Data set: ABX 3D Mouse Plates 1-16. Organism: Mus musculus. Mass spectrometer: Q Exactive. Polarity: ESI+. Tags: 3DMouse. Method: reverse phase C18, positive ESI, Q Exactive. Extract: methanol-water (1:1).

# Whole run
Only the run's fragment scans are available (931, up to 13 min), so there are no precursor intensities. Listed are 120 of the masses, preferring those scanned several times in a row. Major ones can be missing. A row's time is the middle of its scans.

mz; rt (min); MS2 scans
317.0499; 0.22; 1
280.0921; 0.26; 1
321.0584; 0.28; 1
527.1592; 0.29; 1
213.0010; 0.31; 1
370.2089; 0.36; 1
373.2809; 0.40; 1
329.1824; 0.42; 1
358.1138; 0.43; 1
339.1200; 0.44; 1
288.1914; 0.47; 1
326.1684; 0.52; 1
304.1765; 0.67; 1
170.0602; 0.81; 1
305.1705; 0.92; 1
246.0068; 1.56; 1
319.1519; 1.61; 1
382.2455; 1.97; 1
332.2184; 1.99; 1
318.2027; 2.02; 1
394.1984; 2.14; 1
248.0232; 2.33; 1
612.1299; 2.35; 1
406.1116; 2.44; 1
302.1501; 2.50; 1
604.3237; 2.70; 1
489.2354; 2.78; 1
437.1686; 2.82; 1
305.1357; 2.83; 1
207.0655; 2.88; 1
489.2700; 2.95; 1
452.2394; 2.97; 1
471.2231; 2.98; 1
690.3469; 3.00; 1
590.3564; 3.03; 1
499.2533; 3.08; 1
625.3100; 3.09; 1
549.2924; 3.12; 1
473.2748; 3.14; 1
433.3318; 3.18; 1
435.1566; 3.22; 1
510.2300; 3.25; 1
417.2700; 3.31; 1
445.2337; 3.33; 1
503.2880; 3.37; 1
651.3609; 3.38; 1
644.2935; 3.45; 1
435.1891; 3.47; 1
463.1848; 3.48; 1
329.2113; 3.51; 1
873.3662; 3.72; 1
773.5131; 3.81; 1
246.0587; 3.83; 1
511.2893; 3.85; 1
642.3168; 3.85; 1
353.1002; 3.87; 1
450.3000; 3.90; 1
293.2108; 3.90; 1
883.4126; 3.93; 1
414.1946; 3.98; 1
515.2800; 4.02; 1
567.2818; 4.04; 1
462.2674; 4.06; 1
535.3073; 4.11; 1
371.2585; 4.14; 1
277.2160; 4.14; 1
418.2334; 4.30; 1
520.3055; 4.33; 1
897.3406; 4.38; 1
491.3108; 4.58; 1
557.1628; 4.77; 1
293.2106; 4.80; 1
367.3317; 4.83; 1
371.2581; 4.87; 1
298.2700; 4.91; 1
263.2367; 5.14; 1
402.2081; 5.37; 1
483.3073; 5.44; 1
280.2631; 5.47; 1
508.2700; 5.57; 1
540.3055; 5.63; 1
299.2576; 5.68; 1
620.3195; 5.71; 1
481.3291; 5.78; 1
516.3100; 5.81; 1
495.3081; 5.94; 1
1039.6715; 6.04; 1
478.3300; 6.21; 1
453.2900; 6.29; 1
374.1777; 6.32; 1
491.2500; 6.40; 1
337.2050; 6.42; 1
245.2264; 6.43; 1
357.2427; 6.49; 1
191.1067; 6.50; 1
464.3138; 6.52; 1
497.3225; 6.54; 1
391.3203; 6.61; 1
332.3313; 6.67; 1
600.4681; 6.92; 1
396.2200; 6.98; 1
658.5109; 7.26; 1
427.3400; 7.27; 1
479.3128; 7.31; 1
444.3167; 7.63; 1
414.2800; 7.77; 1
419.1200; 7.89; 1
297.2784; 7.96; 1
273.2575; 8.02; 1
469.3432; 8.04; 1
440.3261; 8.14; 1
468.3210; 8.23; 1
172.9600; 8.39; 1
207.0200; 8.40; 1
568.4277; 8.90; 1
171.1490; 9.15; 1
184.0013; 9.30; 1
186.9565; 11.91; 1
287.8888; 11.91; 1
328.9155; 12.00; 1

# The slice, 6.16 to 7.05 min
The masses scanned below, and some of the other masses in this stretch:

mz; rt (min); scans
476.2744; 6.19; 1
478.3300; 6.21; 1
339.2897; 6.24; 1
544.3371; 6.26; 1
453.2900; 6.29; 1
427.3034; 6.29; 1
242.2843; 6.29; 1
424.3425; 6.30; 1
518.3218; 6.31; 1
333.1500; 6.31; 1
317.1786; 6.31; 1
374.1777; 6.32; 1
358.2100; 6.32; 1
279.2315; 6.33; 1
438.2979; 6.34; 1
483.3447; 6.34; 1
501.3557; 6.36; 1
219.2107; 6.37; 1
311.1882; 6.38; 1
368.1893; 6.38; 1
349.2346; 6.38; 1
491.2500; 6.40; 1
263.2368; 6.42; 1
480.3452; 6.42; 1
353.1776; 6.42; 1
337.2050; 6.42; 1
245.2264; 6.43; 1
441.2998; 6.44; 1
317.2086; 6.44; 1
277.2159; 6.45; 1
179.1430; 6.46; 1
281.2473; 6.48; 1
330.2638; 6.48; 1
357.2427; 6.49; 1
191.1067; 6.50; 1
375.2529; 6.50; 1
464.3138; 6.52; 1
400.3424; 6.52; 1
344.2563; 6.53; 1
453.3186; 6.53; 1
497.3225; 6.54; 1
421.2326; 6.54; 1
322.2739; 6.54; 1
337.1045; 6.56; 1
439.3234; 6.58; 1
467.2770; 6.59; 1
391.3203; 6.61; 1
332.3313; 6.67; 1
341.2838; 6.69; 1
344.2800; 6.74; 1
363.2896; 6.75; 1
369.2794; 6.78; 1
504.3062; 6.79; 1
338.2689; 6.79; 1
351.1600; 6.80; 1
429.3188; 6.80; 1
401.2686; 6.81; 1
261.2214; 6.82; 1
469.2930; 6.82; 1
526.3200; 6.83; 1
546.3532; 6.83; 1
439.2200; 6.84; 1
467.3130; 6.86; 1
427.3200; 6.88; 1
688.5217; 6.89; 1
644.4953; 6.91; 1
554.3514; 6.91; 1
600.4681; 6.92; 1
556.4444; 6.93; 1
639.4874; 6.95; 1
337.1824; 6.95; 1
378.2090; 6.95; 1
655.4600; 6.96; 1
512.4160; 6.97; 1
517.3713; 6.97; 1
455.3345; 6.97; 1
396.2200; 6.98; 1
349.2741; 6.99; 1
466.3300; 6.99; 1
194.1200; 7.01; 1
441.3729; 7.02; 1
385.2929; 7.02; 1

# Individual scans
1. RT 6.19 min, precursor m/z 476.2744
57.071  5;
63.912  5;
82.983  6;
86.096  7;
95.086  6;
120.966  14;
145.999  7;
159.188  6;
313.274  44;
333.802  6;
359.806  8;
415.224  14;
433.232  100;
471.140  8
C21H44NO7P, [M+Na]+: LPE 16:0 or an isomer (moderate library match).
Annotated peaks:
- 433.232 C19H39NaO7P+
- 415.224 C19H37NaO6P+
- 313.274 C19H37O3+
- 145.999 C2H6NNaO3P+
- 95.086 C7H11+

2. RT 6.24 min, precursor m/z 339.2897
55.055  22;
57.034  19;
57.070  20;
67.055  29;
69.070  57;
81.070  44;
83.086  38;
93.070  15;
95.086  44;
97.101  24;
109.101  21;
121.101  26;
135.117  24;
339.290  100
Ion formula C21H39O3+; adduct and structure open.
Annotated peaks:
- 339.290 C21H39O3+ precursor
- 135.117 C10H15+
- 121.101 C9H13+
- 109.101 C8H13+
- 97.101 C7H13+
- 95.086 C7H11+
- 93.070 C7H9+
- 83.086 C6H11+
- 81.070 C6H9+
- 69.070 C5H9+
- 67.055 C5H7+
- 57.070 C4H9+
- 57.034 C3H5O+
- 55.055 C4H7+

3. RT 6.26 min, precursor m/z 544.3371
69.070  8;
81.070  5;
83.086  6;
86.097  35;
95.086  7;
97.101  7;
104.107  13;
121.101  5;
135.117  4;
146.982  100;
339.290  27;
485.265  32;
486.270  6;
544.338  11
Lipid LPC 18:1 (C26H52NO7P, [M+Na]+); chains and positions are not fixed.
Annotated peaks:
- 544.338 C26H52NNaO7P+ precursor
- 485.265 C23H43NaO7P+
- 339.290 C21H39O3+
- 146.982 C2H5NaO4P+
- 135.117 C10H15+
- 121.101 C9H13+
- 104.107 C5H14NO+
- 97.101 C7H13+
- 95.086 C7H11+
- 86.097 C5H12N+
- 83.086 C6H11+
- 81.070 C6H9+
- 69.070 C5H9+

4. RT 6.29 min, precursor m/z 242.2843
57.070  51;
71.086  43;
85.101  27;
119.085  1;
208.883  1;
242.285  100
Ion formula C16H36N+; adduct and structure open. Likely class: Organonitrogen compounds.
Annotated peaks:
- 242.285 C16H36N+ precursor
- 85.101 C6H13+
- 71.086 C5H11+
- 57.070 C4H9+

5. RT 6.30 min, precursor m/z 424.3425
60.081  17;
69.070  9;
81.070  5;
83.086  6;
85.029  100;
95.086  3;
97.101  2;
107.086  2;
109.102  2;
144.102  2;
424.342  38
Ion formula C25H46NO4+; adduct and structure open. Likely class: Fatty Acyls.
Annotated peaks:
- 424.342 C25H46NO4+ precursor
- 85.029 C4H5O2+
- 83.086 C6H11+
- 81.070 C6H9+
- 69.070 C5H9+
- 60.081 C3H10N+

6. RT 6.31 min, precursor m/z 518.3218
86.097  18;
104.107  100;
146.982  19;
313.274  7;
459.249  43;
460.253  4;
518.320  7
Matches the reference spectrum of LPC 16:0: C24H50NO7P, ion [M+Na]+. The spectrum gives chain length, not branching or attachment site. (lysophosphatidylcholine).
Annotated peaks:
- 518.320 C24H50NNaO7P+ precursor
- 459.249 C21H41NaO7P+
- 313.274 C19H37O3+
- 146.982 C2H5NaO4P+
- 104.107 C5H14NO+
- 86.097 C5H12N+

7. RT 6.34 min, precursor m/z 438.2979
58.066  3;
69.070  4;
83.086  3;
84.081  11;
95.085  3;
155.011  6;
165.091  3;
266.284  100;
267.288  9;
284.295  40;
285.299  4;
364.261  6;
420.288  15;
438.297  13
C21H44NO6P, seen as [M+H]+: LPE O-16:1. The chain is known only by its carbons and double bonds.
Annotated peaks:
- 438.297 C21H45NO6P+ precursor
- 420.288 C21H43NO5P+
- 364.261 C18H39NO4P+
- 284.295 C18H38NO+
- 266.284 C18H36N+
- 155.011 C3H8O5P+
- 95.085 C7H11+
- 84.081 C5H10N+
- 83.086 C6H11+

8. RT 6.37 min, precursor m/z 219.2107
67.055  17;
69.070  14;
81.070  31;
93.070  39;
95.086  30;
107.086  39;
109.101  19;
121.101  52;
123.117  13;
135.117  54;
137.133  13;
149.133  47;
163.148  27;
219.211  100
Ion formula C16H27+; adduct and structure open.
Annotated peaks:
- 219.211 C16H27+ precursor
- 163.148 C12H19+
- 149.133 C11H17+
- 137.133 C10H17+
- 135.117 C10H15+
- 123.117 C9H15+
- 121.101 C9H13+
- 109.101 C8H13+
- 107.086 C8H11+
- 95.086 C7H11+
- 93.070 C7H9+
- 81.070 C6H9+
- 69.070 C5H9+
- 67.055 C5H7+

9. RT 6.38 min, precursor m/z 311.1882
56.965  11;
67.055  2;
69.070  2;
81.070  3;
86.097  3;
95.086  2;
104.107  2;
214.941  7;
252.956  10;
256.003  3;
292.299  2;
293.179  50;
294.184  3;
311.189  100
Mass differences fit H2O to 293.179. By mass alone: 86.097 C5H12N+, 81.070 C6H9+. Tentative formulas, best first: C16H28N2O2P+, score 0.85. Top candidate: [M+H]+ of C16H27N2O2P. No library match.

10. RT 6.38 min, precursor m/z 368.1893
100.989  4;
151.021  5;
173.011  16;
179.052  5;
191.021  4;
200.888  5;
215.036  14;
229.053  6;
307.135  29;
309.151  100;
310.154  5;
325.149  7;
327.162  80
Tentative formulas, best first: C19H30NO4S+, score 0.81. Top candidate: [M+H]+ of C19H29NO4S. If C19H30NO4S+: assigned product ions: 327.162 C17H27O4S+, 325.149 C17H25O4S+, 309.151 C17H25O3S+, 307.135 C17H23O3S+, 229.053 C10H13O4S+, 179.052 C10H11OS+, 151.021 C8H7OS+. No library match.

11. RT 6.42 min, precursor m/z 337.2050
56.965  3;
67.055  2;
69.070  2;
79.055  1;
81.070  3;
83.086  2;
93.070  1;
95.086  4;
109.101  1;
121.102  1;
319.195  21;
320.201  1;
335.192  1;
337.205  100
Mass differences fit H2O to 319.195. By mass alone: 121.102 C9H13+, 95.086 C7H11+, 83.086 C6H11+, 81.070 C6H9+, 69.070 C5H9+, 67.055 C5H7+. Tentative formulas, best first: C16H33O5S+, score 0.25. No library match.

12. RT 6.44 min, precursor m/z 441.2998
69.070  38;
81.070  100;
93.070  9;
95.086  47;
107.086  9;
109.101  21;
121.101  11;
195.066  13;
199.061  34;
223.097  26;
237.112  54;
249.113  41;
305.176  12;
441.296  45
Ion C28H41O4+, likely [M+H]+ of C28H40O4; structure open.
Ranked candidates for C28H40O4 [M+H]+:
- CC(C)=CCCC(C)=CCC1(CC=C(C)C)C(=O)C(CC=C(C)C)=C(O)C(C(=O)O)=C1C: 5%
- CC(=O)C1=C(O)C2(CC=C(C)C)CC(CC=C(C)C)C(C)(C)C(CC=C(C)C)(C1=O)C2=O: 4%
- CC(C)=CCC(=O)C1=C(O)C2(C)CC(CC=C(C)C)C(C)(C)C(CC=C(C)C)(C1=O)C2=O: 4%
- CC(=O)c1c(O)cc(OCC=C(C)CCC=C(C)C)c(CC=C(C)CCC=C(C)C)c1O: 3%
- something else: 84%
Annotated peaks:
- 441.296 C28H41O4+ precursor
- 305.176 C18H25O4+
- 249.113 C14H17O4+
- 237.112 C13H17O4+
- 223.097 C12H15O4+
- 195.066 C10H11O4+
- 121.101 C9H13+
- 109.101 C8H13+
- 107.086 C8H11+
- 95.086 C7H11+
- 93.070 C7H9+
- 81.070 C6H9+
- 69.070 C5H9+

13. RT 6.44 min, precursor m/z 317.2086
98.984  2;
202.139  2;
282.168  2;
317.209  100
Ion formula probably C18H30NaO3+. A better scan would help confirm this.

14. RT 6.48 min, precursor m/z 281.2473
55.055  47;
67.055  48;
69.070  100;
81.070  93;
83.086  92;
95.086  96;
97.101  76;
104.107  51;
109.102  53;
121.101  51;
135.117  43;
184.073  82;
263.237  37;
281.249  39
Mass differences fit H2O to 263.237. By mass alone: 135.117 C10H15+, 121.101 C9H13+, 109.102 C8H13+, 97.101 C7H13+, 95.086 C7H11+, 83.086 C6H11+, 81.070 C6H9+, 69.070 C5H9+, 67.055 C5H7+, 55.055 C4H7+. Formula: undetermined. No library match.

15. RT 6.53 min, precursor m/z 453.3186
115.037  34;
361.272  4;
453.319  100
Ion C24H46NaO6+, likely [M+Na]+ of C24H46O6; structure open.
Annotated peaks:
- 453.319 C24H46NaO6+ precursor
- 361.272 C21H38NaO3+
- 115.037 C3H8NaO3+

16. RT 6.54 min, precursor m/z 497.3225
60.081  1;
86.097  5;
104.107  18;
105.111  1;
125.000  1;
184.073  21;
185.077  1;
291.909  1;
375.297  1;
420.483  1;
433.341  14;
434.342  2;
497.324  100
By mass alone: 104.107 C5H14NO+, 86.097 C5H12N+. Commonly read as 104.107 (choline), though other structures fit. Formula: undetermined. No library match.

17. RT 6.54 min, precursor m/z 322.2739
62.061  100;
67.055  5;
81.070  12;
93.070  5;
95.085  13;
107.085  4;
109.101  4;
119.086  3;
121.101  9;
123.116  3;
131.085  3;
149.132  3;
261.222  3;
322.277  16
Tentatively the lipid NAE 18:3 (C20H35NO2, [M+H]+).
Annotated peaks:
- 322.277 C20H36NO2+ precursor
- 121.101 C9H13+
- 109.101 C8H13+
- 95.085 C7H11+
- 93.070 C7H9+
- 81.070 C6H9+
- 67.055 C5H7+
- 62.061 C2H8NO+

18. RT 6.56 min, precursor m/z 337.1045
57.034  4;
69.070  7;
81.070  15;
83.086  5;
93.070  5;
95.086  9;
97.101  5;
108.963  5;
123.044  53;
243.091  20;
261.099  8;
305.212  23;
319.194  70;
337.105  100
Ion formula probably C18H18NaO5+. A better scan would help confirm this.

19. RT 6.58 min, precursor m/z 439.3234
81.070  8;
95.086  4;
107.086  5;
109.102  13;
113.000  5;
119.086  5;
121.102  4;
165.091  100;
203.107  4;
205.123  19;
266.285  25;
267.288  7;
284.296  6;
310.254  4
By mass alone: 109.102 C8H13+, 81.070 C6H9+. Formula: undetermined. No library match.

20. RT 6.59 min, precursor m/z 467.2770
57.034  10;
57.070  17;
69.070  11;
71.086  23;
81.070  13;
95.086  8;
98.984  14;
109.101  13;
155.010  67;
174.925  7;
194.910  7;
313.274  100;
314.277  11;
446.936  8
Ion formula probably C22H44O8P+.
Annotated peaks:
- 313.274 C19H37O3+
- 155.010 C3H8O5P+
- 109.101 C8H13+
- 98.984 H4O4P+
- 95.086 C7H11+
- 81.070 C6H9+
- 71.086 C5H11+
- 69.070 C5H9+
- 57.070 C4H9+
- 57.034 C3H5O+

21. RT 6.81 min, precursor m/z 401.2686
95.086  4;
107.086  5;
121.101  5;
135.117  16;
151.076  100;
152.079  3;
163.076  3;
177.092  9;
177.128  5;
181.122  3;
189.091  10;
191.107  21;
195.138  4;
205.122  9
Ion C25H37O4+, likely [M+H]+ of C25H36O4; structure open.
Ranked candidates for C25H36O4 [M+H]+:
- 11'-carboxy-gamma-tocotrienol, CC(=CCCC1(C)CCc2cc(O)c(C)c(C)c2O1)CCC=C(C)CCC(=O)O: 51%
- CCCOC(=O)C(C)=CCCC(C)=CCCC1(C)CCc2cc(O)cc(C)c2O1: 8%
- something else: 41%
Annotated peaks:
- 205.122 C13H17O2+
- 195.138 C12H19O2+
- 191.107 C12H15O2+
- 189.091 C12H13O2+
- 177.128 C12H17O+
- 177.092 C11H13O2+
- 151.076 C9H11O2+
- 135.117 C10H15+
- 121.101 C9H13+
- 107.086 C8H11+

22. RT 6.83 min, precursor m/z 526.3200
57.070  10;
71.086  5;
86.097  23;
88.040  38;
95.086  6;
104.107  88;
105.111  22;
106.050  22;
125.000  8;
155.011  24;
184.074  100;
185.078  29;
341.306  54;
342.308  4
By mass alone: 106.050 C3H8NO3+, 104.107 C5H14NO+, 95.086 C7H11+, 88.040 C3H6NO2+, 86.097 C5H12N+, 71.086 C5H11+, 57.070 C4H9+. Commonly read as 104.107 (choline), though other structures fit. Formula: undetermined. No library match.

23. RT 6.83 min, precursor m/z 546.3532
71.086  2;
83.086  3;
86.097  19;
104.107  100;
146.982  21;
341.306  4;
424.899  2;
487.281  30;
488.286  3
Ion C26H54NNaO7P+, likely [M+Na]+ of C26H54NO7P; structure open. Likely class: Glycerophospholipids.
Annotated peaks:
- 487.281 C23H45NaO7P+
- 341.306 C21H41O3+
- 146.982 C2H5NaO4P+
- 104.107 C5H14NO+
- 86.097 C5H12N+

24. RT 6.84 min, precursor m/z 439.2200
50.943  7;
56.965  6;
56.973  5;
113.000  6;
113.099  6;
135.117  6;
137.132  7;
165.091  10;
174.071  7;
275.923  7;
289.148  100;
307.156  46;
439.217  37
By mass alone: 137.132 C10H17+, 135.117 C10H15+. Formula: undetermined. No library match.

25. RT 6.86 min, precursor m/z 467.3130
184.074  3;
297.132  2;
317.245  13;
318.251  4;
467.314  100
Ion formula probably C28H44NaO4+.
Annotated peaks:
- 467.314 C28H44NaO4+ precursor
- 317.245 C19H34NaO2+

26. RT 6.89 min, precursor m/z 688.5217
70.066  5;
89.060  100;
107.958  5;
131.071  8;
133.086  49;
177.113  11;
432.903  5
Ion C34H74NO12+, likely [M+NH4]+ of C34H70O12; structure open.
Ranked candidates for C34H70O12 [M+NH4]+:
- CCCCCCCCCCCCOCCOCCOCCOCCOCCOCCOCCOCCOCCOCCOCCO: 36%
- CCCCCCCCCCC(C)OCCOCCOCCOCCOCCOCCOCCOCCOCCOCCOCCO (in silico): 4%
- something else: 60%
Annotated peaks:
- 177.113 C8H17O4+
- 133.086 C6H13O3+
- 131.071 C6H11O3+
- 89.060 C4H9O2+

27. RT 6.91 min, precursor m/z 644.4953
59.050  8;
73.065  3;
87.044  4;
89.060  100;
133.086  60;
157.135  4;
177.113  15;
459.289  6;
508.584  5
Ion C32H70NO11+, likely [M+NH4]+ of C32H66O11; structure open.
Ranked candidates for C32H66O11 [M+NH4]+:
- CCCCCCCCCCCCOCCOCCOCCOCCOCCOCCOCCOCCOCCOCCO: 37%
- CC(C)CC(C)CC(CC(C)C)OCCOCCOCCOCCOCCOCCOCCOCCOCCOCCO: 6%
- CCCCCCCCCCC(C)OCCOCCOCCOCCOCCOCCOCCOCCOCCOCCO (in silico): 4%
- something else: 53%
Annotated peaks:
- 177.113 C8H17O4+
- 133.086 C6H13O3+
- 89.060 C4H9O2+
- 59.050 C3H7O+

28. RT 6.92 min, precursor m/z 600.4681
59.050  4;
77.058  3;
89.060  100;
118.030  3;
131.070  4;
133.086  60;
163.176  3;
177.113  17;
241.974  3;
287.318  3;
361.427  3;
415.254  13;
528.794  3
[M+NH4]+ of C30H62O10; probably Polidocanol, CCCCCCCCCCCCOCCOCCOCCOCCOCCOCCOCCOCCOCCO or a near isomer.
Annotated peaks:
- 415.254 C18H39O10+
- 177.113 C8H17O4+
- 133.086 C6H13O3+
- 131.070 C6H11O3+
- 89.060 C4H9O2+

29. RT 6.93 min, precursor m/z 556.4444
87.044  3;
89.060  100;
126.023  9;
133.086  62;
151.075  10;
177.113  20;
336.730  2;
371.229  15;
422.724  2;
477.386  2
[M+NH4]+ of C28H58O9; probably Octaethylene glycol monododecyl ether, CCCCCCCCCCCCOCCOCCOCCOCCOCCOCCOCCOCCO or a near isomer.
Annotated peaks:
- 371.229 C16H35O9+
- 177.113 C8H17O4+
- 151.075 C9H11O2+
- 133.086 C6H13O3+
- 89.060 C4H9O2+

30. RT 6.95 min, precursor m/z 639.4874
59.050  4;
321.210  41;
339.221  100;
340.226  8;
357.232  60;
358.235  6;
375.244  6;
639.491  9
Tentative formulas, best first: C43H63N2O2+, score 0.15. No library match.

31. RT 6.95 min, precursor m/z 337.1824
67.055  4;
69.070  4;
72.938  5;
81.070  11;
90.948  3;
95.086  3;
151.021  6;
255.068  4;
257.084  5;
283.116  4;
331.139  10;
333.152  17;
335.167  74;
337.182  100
By mass alone: 81.070 C6H9+, 67.055 C5H7+. Tentative formulas, best first: C19H29O3S+, score 0.23. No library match.

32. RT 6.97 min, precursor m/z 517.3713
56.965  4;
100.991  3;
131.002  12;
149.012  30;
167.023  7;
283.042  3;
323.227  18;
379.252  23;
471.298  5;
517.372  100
Ion formula C26H54NaO8+; adduct and structure open. Another ion of the same compound would help confirm this.

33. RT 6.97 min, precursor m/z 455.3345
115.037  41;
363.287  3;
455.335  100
Ion C24H48NaO6+, likely [M+Na]+ of C24H48O6; structure open.
Annotated peaks:
- 455.335 C24H48NaO6+ precursor
- 363.287 C21H40NaO3+
- 115.037 C3H8NaO3+

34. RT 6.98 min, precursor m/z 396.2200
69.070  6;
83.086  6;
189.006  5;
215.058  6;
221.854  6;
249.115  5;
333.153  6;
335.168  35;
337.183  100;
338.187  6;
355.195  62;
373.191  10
Tentative formulas, best first: C21H34NO4S+, score 0.80. Top candidate: [M+H]+ of C21H33NO4S. If C21H34NO4S+: assigned product ions: 355.195 C19H31O4S+, 337.183 C19H29O3S+, 335.168 C19H27O3S+, 333.153 C19H25O3S+, 249.115 C11H21O4S+, 83.086 C6H11+, 69.070 C5H9+. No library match.

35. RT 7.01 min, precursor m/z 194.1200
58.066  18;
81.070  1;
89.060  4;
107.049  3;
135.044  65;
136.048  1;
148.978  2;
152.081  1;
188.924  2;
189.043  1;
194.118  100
Ion C11H16NO2+, likely [M+H]+ of C11H15NO2; structure open.
Ranked candidates for C11H15NO2 [M+H]+:
- Butyl 4-aminobenzoate, CCCCOC(=O)c1ccc(N)cc1: 29%
- pentyl pyridine-4-carboxylate, CCCCCOC(=O)c1ccncc1: 7%
- something else: 64%
Annotated peaks:
- 194.118 C11H16NO2+ precursor
- 135.044 C8H7O2+
- 58.066 C3H8N+

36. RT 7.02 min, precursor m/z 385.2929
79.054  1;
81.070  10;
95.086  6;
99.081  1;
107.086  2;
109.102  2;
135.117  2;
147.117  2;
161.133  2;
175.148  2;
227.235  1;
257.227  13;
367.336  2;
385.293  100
[M+Na]+ of C20H42O5; probably 3,6,9,12-Tetraoxatetracosan-1-ol, CCCCCCCCCCCCOCCOCCOCCOCCO or a near isomer. Another ion of the same compound would help confirm this.
Annotated peaks:
- 385.293 C20H42NaO5+ precursor
- 257.227 C19H29+
- 175.148 C13H19+
- 161.133 C12H17+
- 147.117 C11H15+
- 135.117 C10H15+
- 109.102 C8H13+
- 107.086 C8H11+
- 99.081 C6H11O+
- 95.086 C7H11+
- 81.070 C6H9+
- 79.054 C6H7+

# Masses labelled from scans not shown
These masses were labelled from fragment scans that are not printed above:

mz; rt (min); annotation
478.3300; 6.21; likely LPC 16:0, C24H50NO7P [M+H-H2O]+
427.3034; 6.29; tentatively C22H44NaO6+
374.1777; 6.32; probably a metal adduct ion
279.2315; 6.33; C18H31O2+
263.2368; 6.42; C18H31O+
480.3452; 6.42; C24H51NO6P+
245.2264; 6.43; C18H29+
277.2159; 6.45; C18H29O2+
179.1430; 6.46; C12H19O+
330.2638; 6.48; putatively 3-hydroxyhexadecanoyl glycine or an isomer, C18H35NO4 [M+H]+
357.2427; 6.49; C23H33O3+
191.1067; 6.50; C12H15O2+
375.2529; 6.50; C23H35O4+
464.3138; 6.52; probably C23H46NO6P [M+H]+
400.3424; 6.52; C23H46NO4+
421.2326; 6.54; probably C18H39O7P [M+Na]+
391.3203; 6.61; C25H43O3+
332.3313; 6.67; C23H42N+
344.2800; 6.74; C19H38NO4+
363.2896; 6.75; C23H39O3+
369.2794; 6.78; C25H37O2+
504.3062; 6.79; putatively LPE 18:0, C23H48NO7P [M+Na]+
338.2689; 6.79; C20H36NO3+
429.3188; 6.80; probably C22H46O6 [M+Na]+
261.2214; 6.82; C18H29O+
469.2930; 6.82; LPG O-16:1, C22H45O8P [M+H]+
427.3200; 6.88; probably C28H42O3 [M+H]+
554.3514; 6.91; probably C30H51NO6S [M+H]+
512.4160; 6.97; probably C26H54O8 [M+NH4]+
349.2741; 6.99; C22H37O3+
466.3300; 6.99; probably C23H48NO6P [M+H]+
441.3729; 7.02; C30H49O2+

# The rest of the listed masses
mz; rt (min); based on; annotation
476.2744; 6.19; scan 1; tentatively LPE 16:0 or an isomer, C21H44NO7P [M+Na]+
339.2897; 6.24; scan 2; C21H39O3+
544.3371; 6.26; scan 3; LPC 18:1, C26H52NO7P [M+Na]+
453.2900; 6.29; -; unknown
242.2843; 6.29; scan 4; C16H36N+
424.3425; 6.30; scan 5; C25H46NO4+
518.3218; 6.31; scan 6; putatively LPC 16:0, C24H50NO7P [M+Na]+
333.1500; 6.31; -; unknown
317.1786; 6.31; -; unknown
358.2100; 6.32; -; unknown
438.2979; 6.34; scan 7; putatively LPE O-16:1, C21H44NO6P [M+H]+
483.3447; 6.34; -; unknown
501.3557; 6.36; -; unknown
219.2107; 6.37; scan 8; C16H27+
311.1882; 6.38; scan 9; unknown
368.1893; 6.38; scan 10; unknown
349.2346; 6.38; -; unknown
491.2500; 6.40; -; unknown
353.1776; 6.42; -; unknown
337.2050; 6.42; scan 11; unknown
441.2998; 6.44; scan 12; probably C28H40O4 [M+H]+
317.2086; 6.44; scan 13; tentatively C18H30NaO3+
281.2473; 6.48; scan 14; unknown
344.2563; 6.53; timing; probably [M+Na]+ of the molecule that gives 322.2739 (tentatively NAE 18:3)
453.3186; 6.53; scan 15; probably C24H46O6 [M+Na]+
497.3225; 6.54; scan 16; unknown
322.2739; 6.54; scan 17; tentatively NAE 18:3, C20H35NO2 [M+H]+
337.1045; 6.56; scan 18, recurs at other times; tentatively C18H18NaO5+ (perhaps background, or a peak's tail)
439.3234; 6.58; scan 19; unknown
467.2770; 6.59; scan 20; tentatively C22H44O8P+
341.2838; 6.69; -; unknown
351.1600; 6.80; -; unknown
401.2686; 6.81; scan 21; probably C25H36O4 [M+H]+
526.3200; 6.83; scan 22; unknown
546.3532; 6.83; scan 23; probably C26H54NO7P [M+Na]+
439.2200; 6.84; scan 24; unknown
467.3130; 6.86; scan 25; tentatively C28H44NaO4+
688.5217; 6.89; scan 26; probably C34H70O12 [M+NH4]+
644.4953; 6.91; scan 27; probably C32H66O11 [M+NH4]+
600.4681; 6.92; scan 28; likely Polidocanol or an isomer, C30H62O10 [M+NH4]+, usually a lab contaminant
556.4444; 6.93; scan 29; likely Octaethylene glycol monododecyl ether or an isomer, C28H58O9 [M+NH4]+, usually a lab contaminant
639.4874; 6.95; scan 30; unknown
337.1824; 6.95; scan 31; unknown
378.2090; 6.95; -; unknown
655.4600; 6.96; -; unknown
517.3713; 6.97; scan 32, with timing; probably [M+Na]+ of the molecule that gives 512.4160 (C26H54O8)
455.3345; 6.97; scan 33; probably C24H48O6 [M+Na]+
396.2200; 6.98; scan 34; unknown
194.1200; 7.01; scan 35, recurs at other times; probably C11H15NO2 [M+H]+ (perhaps background, or a peak's tail)
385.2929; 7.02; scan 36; likely 3,6,9,12-Tetraoxatetracosan-1-ol or an isomer, C20H42O5 [M+Na]+, usually a lab contaminant

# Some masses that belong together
- At 6.54 min, 2 masses probably come from one molecule, tentatively NAE 18:3 (C20H35NO2): 322.2739 [M+H]+ and 344.2563 [M+Na]+.
- At 6.97 min, 2 masses probably come from one molecule, C26H54O8: 512.4160 [M+NH4]+ and 517.3713 [M+Na]+.